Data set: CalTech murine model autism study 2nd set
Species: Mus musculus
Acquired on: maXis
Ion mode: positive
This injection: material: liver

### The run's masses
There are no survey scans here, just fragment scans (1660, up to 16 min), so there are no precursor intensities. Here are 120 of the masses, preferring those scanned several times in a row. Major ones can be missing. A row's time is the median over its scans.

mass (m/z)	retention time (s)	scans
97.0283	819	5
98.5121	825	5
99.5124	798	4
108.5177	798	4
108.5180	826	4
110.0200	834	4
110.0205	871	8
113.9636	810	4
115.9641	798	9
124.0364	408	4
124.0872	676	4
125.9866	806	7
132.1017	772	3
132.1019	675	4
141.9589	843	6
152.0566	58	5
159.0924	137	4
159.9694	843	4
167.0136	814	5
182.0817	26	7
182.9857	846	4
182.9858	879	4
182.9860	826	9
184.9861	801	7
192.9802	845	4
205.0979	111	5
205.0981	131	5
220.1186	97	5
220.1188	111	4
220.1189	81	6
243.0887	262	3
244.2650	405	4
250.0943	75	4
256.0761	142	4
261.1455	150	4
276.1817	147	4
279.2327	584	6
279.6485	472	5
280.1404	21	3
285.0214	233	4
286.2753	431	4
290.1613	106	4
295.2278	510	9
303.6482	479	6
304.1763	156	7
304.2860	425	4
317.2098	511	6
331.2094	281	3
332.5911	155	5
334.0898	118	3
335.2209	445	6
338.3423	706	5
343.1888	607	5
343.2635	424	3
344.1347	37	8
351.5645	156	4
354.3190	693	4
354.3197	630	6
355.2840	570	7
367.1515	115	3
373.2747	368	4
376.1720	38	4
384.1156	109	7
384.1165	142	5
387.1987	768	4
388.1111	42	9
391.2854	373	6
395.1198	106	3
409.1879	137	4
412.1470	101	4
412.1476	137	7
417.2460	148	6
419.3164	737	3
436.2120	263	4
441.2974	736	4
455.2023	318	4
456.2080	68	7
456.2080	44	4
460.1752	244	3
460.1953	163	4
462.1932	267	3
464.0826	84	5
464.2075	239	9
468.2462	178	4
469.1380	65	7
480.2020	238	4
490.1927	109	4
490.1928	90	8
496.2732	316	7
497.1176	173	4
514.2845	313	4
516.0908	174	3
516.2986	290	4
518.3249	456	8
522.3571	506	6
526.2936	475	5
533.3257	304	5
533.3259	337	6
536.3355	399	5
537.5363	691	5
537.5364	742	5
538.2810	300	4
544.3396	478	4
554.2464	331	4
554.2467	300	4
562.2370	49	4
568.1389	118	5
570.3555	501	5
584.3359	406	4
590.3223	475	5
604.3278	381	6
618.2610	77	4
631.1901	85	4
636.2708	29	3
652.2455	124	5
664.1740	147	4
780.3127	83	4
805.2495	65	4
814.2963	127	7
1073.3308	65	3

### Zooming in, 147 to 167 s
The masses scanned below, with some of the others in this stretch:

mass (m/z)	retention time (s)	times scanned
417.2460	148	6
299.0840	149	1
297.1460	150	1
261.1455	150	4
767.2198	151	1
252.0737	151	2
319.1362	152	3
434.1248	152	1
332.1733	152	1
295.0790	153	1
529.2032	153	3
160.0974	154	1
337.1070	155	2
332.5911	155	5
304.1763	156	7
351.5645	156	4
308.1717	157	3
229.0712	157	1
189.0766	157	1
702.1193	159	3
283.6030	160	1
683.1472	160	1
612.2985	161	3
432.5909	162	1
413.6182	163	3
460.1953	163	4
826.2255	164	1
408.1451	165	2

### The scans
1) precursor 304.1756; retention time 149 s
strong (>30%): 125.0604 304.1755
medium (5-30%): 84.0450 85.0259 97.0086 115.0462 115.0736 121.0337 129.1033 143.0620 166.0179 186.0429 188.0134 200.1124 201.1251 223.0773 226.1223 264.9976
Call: Tentative composition C14H26NO6+. A better scan would help confirm this.

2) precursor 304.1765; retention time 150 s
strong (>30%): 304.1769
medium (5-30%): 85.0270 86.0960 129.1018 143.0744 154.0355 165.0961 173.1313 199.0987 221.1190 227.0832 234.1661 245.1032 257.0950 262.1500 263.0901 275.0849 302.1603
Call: Tentative composition C14H26NO6+. A better scan would help confirm this.

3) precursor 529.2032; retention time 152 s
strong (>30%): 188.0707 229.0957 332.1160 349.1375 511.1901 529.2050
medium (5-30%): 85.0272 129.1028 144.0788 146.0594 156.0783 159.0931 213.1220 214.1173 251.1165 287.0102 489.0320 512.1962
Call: Likely formula C23H32N2O12 ([M+H]+, ion C23H33N2O12+). A better scan would help confirm this. (p = 0.76).
Peaks:
529.2050 precursor
511.1901 C23H31N2O11+ (loss of H2O)
251.1165 C13H17NO4+•
229.0957 C10H15NO5+•
188.0707 C11H10NO2+
159.0931 C10H11N2+
146.0594 C9H8NO+
129.1028 C6H13N2O+

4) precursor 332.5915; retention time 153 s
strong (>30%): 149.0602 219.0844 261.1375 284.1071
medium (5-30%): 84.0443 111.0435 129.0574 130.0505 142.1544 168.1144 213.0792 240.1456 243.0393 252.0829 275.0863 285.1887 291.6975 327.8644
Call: Low-mass fragments fit 130.0505 C5H8NO3+, 84.0443 C4H6NO+. Possible markers: 84.0443 (glutamate or glutamine fragment).

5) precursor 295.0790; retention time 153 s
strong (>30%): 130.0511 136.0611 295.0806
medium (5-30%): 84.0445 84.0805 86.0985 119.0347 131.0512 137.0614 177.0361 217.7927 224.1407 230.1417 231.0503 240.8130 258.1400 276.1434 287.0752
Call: Tentative composition C10H19N2O4S2+. The call may need more than this one scan. (p = 0.60).
Peaks:
295.0806 precursor
137.0614 C8H9O2+
136.0611 C4H10NO4+
130.0511 C5H8NO3+
119.0347 C4H7O4+
84.0805 C5H10N+
84.0445 C4H6NO+
Ranked candidates for C10H18N2O4S2 [M+H]+:
CCC(C)C1=NC(C(=O)NCCS(=O)(=O)O)CS1 (26%)
not listed (74%)

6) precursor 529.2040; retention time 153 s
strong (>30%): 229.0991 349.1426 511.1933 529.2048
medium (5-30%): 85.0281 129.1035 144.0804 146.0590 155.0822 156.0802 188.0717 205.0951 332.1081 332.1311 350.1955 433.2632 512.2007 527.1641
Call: Likely formula C23H32N2O12 ([M+H]+, ion C23H33N2O12+). A better scan would help confirm this. (p = 0.74).
Peaks:
529.2048 precursor
512.2007 C23H32N2O11+•
511.1933 C23H31N2O11+ (loss of H2O)
350.1955 C19H28NO5+
349.1426 C17H21N2O6+
332.1311 C21H18NO3+
229.0991 C13H13N2O2+
188.0717 C11H10NO2+
156.0802 C11H10N+
155.0822 C7H11N2O2+
144.0804 C10H10N+
129.1035 C6H13N2O+
85.0281 C4H5O2+

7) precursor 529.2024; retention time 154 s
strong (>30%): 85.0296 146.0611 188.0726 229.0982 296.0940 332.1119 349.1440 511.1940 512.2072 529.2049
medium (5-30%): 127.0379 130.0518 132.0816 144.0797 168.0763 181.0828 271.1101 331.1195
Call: Likely formula C23H32N2O12 ([M+H]+, ion C23H33N2O12+). A better scan would help confirm this. (p = 0.74).
Peaks:
529.2049 precursor
511.1940 C23H31N2O11+ (loss of H2O)
331.1195 C18H19O6+
271.1101 C15H15N2O3+
229.0982 C13H13N2O2+
188.0726 C11H10NO2+
181.0828 C5H13N2O5+
146.0611 C9H8NO+
132.0816 C9H10N+
130.0518 C8H6N2+•
85.0296 C4H5O2+

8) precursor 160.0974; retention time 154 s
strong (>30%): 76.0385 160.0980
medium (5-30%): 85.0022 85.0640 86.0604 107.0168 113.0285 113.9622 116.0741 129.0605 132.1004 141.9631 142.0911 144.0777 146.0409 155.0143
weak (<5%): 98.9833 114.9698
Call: Tentative composition C7H14NO3+. The call may need more than this one scan. (p = 0.54).
Peaks:
160.0980 precursor
86.0604 C4H8NO+ (loss of C3H6O2)
85.0640 C5H9O+ (loss of C2H5NO2)
76.0385 C2H6NO2+ (loss of C5H8O)

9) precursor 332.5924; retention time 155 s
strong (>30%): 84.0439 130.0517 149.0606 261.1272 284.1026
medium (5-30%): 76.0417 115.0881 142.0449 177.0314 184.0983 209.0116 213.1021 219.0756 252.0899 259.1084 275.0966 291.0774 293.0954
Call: Low-mass fragments fit 115.0881 C5H11N2O+.

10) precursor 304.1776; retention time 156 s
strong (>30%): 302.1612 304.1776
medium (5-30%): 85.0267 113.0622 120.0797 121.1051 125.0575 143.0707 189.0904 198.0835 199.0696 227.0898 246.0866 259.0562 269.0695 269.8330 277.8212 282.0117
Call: Tentative composition C14H26NO6+. A better scan would help confirm this.

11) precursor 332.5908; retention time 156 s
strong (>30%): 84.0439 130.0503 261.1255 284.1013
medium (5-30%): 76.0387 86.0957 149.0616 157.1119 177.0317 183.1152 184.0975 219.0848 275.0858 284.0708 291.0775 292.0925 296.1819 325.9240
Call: Low-mass fragments fit 130.0503 C5H8NO3+, 86.0957 C5H12N+, 76.0387 C2H6NO2+.

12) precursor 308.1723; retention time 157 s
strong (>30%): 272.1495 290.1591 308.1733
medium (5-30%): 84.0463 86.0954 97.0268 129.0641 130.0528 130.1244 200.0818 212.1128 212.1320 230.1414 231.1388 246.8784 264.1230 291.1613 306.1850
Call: Tentative composition C13H26NO7+. A better scan would help confirm this. (p = 0.75).
Peaks:
308.1733 precursor
290.1591 C13H24NO6+ (loss of H2O)
272.1495 C13H22NO5+ (loss of 2 H2O)
212.1128 C7H18NO6+ (loss of C6H8O)

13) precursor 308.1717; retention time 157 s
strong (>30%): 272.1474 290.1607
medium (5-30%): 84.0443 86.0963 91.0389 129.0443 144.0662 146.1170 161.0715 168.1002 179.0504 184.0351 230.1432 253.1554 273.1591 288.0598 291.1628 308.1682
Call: Tentative composition C13H26NO7+. A better scan would help confirm this. (p = 0.78).
Peaks:
308.1682 precursor
290.1607 C13H24NO6+ (loss of H2O)
146.1170 C7H16NO2+
144.0662 C6H10NO3+
91.0389 C3H7O3+
86.0963 C5H12N+
84.0443 C4H6NO+

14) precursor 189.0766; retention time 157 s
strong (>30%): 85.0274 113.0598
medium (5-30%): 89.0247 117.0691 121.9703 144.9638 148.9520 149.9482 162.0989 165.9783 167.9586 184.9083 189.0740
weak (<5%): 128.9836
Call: The ion is C8H13O5+. A better scan would help confirm this.

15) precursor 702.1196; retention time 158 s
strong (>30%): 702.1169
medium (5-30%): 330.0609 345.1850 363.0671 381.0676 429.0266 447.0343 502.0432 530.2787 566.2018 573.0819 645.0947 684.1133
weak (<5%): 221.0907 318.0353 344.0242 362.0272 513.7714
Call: Mass differences fit H2O to 684.1133, C5H7NO3 to 573.0819.

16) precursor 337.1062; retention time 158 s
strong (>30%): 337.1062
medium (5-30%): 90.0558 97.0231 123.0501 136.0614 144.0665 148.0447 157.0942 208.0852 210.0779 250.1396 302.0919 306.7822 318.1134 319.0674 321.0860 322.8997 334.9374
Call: Tentative composition C18H18NaO5+. This ion alone may not settle the call.

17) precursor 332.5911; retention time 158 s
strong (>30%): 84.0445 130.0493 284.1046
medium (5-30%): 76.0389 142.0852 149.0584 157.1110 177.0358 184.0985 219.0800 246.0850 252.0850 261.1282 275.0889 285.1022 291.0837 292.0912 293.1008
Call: Low-mass fragments fit 84.0445 C4H6NO+, 76.0389 C2H6NO2+. Possible markers: 84.0445 (glutamate or glutamine fragment).

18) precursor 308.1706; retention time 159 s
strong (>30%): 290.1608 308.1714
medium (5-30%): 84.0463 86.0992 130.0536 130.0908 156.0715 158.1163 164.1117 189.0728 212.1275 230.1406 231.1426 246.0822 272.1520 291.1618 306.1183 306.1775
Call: Tentative composition C13H26NO7+. A better scan would help confirm this. (p = 0.78).
Peaks:
308.1714 precursor
290.1608 C13H24NO6+ (loss of H2O)
272.1520 C13H22NO5+ (loss of 2 H2O)
230.1406 C11H20NO4+ (loss of C2H6O3)
212.1275 C11H18NO3+

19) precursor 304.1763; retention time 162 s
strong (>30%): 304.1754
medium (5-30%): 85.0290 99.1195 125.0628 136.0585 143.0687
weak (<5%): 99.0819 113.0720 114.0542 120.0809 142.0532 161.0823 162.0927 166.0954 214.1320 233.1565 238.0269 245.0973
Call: The ion is C14H26NO6+. A better scan would help confirm this.

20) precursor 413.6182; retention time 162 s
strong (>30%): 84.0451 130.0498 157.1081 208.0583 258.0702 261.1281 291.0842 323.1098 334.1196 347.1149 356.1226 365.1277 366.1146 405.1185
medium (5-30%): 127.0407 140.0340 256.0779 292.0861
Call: Low-mass fragments fit 84.0451 C4H6NO+. Possible markers: 84.0451 (glutamate or glutamine fragment).

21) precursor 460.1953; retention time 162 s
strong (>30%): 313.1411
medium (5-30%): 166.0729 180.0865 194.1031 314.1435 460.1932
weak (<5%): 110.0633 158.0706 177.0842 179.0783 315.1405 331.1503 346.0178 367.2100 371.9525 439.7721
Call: [M+H]+ of C20H25N7O6; best candidate, uncertain: 5-methyltetrahydrofolic acid, CN1c2c(nc(N)[nH]c2=O)NCC1CNc1ccc(C(=O)NC(CCC(=O)O)C(=O)O)cc1. (p = 0.67). Likely class: Pteridines and derivatives.
Peaks:
460.1932 precursor
180.0865 C6H14NO5+
166.0729 C6H8N5O+
Ranked candidates for C20H25N7O6 [M+H]+:
5-methyltetrahydrofolic acid, CN1c2c(nc(N)[nH]c2=O)NCC1CNc1ccc(C(=O)NC(CCC(=O)O)C(=O)O)cc1 (67%)
not listed (33%)

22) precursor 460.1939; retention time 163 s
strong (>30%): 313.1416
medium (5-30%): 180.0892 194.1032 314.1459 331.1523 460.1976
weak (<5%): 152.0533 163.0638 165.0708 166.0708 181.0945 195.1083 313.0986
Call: [M+H]+ of C20H25N7O6; best candidate, uncertain: 5-methyltetrahydrofolic acid, CN1c2c(nc(N)[nH]c2=O)NCC1CNc1ccc(C(=O)NC(CCC(=O)O)C(=O)O)cc1. (p = 0.68). Likely class: Pteridines and derivatives.
Peaks:
460.1976 precursor
331.1523 C15H19N6O3+
180.0892 C7H10N5O+
Ranked candidates for C20H25N7O6 [M+H]+:
5-methyltetrahydrofolic acid, CN1c2c(nc(N)[nH]c2=O)NCC1CNc1ccc(C(=O)NC(CCC(=O)O)C(=O)O)cc1 (68%)
not listed (32%)

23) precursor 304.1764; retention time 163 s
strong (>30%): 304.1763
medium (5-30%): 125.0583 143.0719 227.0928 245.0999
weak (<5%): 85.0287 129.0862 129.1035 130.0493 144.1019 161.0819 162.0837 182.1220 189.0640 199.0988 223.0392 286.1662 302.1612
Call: The ion is C14H26NO6+. A better scan would help confirm this.

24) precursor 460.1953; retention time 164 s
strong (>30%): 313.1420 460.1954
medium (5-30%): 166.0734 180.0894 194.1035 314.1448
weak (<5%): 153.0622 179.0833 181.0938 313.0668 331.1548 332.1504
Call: [M+H]+ of C20H25N7O6; best candidate, uncertain: 5-methyltetrahydrofolic acid, CN1c2c(nc(N)[nH]c2=O)NCC1CNc1ccc(C(=O)NC(CCC(=O)O)C(=O)O)cc1. (p = 0.69). Likely class: Pteridines and derivatives.
Peaks:
460.1954 precursor
180.0894 C7H10N5O+
166.0734 C6H8N5O+
Ranked candidates for C20H25N7O6 [M+H]+:
5-methyltetrahydrofolic acid, CN1c2c(nc(N)[nH]c2=O)NCC1CNc1ccc(C(=O)NC(CCC(=O)O)C(=O)O)cc1 (69%)
not listed (31%)

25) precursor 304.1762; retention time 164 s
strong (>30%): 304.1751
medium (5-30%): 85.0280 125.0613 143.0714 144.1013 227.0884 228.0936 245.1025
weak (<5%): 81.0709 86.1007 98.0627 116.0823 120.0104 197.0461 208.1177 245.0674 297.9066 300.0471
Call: Level 3: CAR 7:1;O2 | C14H25NO6 | [M+H]+.
Peaks:
304.1751 precursor
245.1025 C11H17O6+ (loss of C3H9N)
208.1177 C8H18NO5+ (loss of C6H8O)
144.1013 C7H14NO2+
143.0714 C7H11O3+
125.0613 C7H9O2+
85.0280 C4H5O2+
81.0709 C6H9+

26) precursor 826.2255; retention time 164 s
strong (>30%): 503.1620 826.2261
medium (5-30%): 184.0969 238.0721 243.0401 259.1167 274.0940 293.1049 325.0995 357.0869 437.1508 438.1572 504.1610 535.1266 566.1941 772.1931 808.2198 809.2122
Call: Mass differences fit H2O to 808.2198, 3 H2O to 772.1931.

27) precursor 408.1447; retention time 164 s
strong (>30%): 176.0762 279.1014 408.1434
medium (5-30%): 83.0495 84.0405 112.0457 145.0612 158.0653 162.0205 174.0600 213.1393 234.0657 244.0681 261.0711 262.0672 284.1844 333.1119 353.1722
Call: Mass differences fit C2H5NO2 to 333.1119, C5H7NO3 to 279.1014, C12H20O10 to 84.0405.

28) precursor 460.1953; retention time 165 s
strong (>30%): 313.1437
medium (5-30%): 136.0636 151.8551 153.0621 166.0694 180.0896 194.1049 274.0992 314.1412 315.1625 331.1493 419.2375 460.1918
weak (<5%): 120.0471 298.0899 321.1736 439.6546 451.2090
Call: [M+H]+ of C20H25N7O6; best candidate, uncertain: 5-methyltetrahydrofolic acid, CN1c2c(nc(N)[nH]c2=O)NCC1CNc1ccc(C(=O)NC(CCC(=O)O)C(=O)O)cc1. (p = 0.63). Likely class: Pteridines and derivatives.
Peaks:
460.1918 precursor
331.1493 C12H21N5O6+•
321.1736 C19H21N4O+
298.0899 C9H12N7O5+
274.0992 C17H12N3O+
194.1049 C8H12N5O+
180.0896 C7H10N5O+
Ranked candidates for C20H25N7O6 [M+H]+:
5-methyltetrahydrofolic acid, CN1c2c(nc(N)[nH]c2=O)NCC1CNc1ccc(C(=O)NC(CCC(=O)O)C(=O)O)cc1 (63%)
not listed (37%)

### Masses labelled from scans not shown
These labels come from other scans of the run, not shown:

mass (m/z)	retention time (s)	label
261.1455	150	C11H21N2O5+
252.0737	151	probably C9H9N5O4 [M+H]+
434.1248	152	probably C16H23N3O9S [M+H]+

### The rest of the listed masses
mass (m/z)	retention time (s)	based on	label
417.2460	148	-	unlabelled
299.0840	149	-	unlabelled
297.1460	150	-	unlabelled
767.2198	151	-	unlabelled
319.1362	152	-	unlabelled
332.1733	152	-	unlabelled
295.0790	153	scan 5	tentatively C10H19N2O4S2+
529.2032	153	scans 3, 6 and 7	probably C23H32N2O12 [M+H]+
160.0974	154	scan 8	tentatively C7H14NO3+
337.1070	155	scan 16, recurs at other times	tentatively C18H18NaO5+ (perhaps background, or a peak's tail)
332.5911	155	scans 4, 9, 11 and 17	unlabelled
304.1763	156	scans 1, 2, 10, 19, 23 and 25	CAR 7:1;O2, C14H25NO6 [M+H]+
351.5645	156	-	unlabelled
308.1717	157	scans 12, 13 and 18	tentatively C13H26NO7+
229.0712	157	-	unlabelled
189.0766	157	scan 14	probably C8H13O5+
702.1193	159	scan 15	unlabelled
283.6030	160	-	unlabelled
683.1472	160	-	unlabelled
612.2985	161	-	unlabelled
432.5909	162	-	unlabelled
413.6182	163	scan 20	unlabelled
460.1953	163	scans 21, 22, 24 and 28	tentatively 5-methyltetrahydrofolic acid, C20H25N7O6 [M+H]+
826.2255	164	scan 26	unlabelled
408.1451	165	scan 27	unlabelled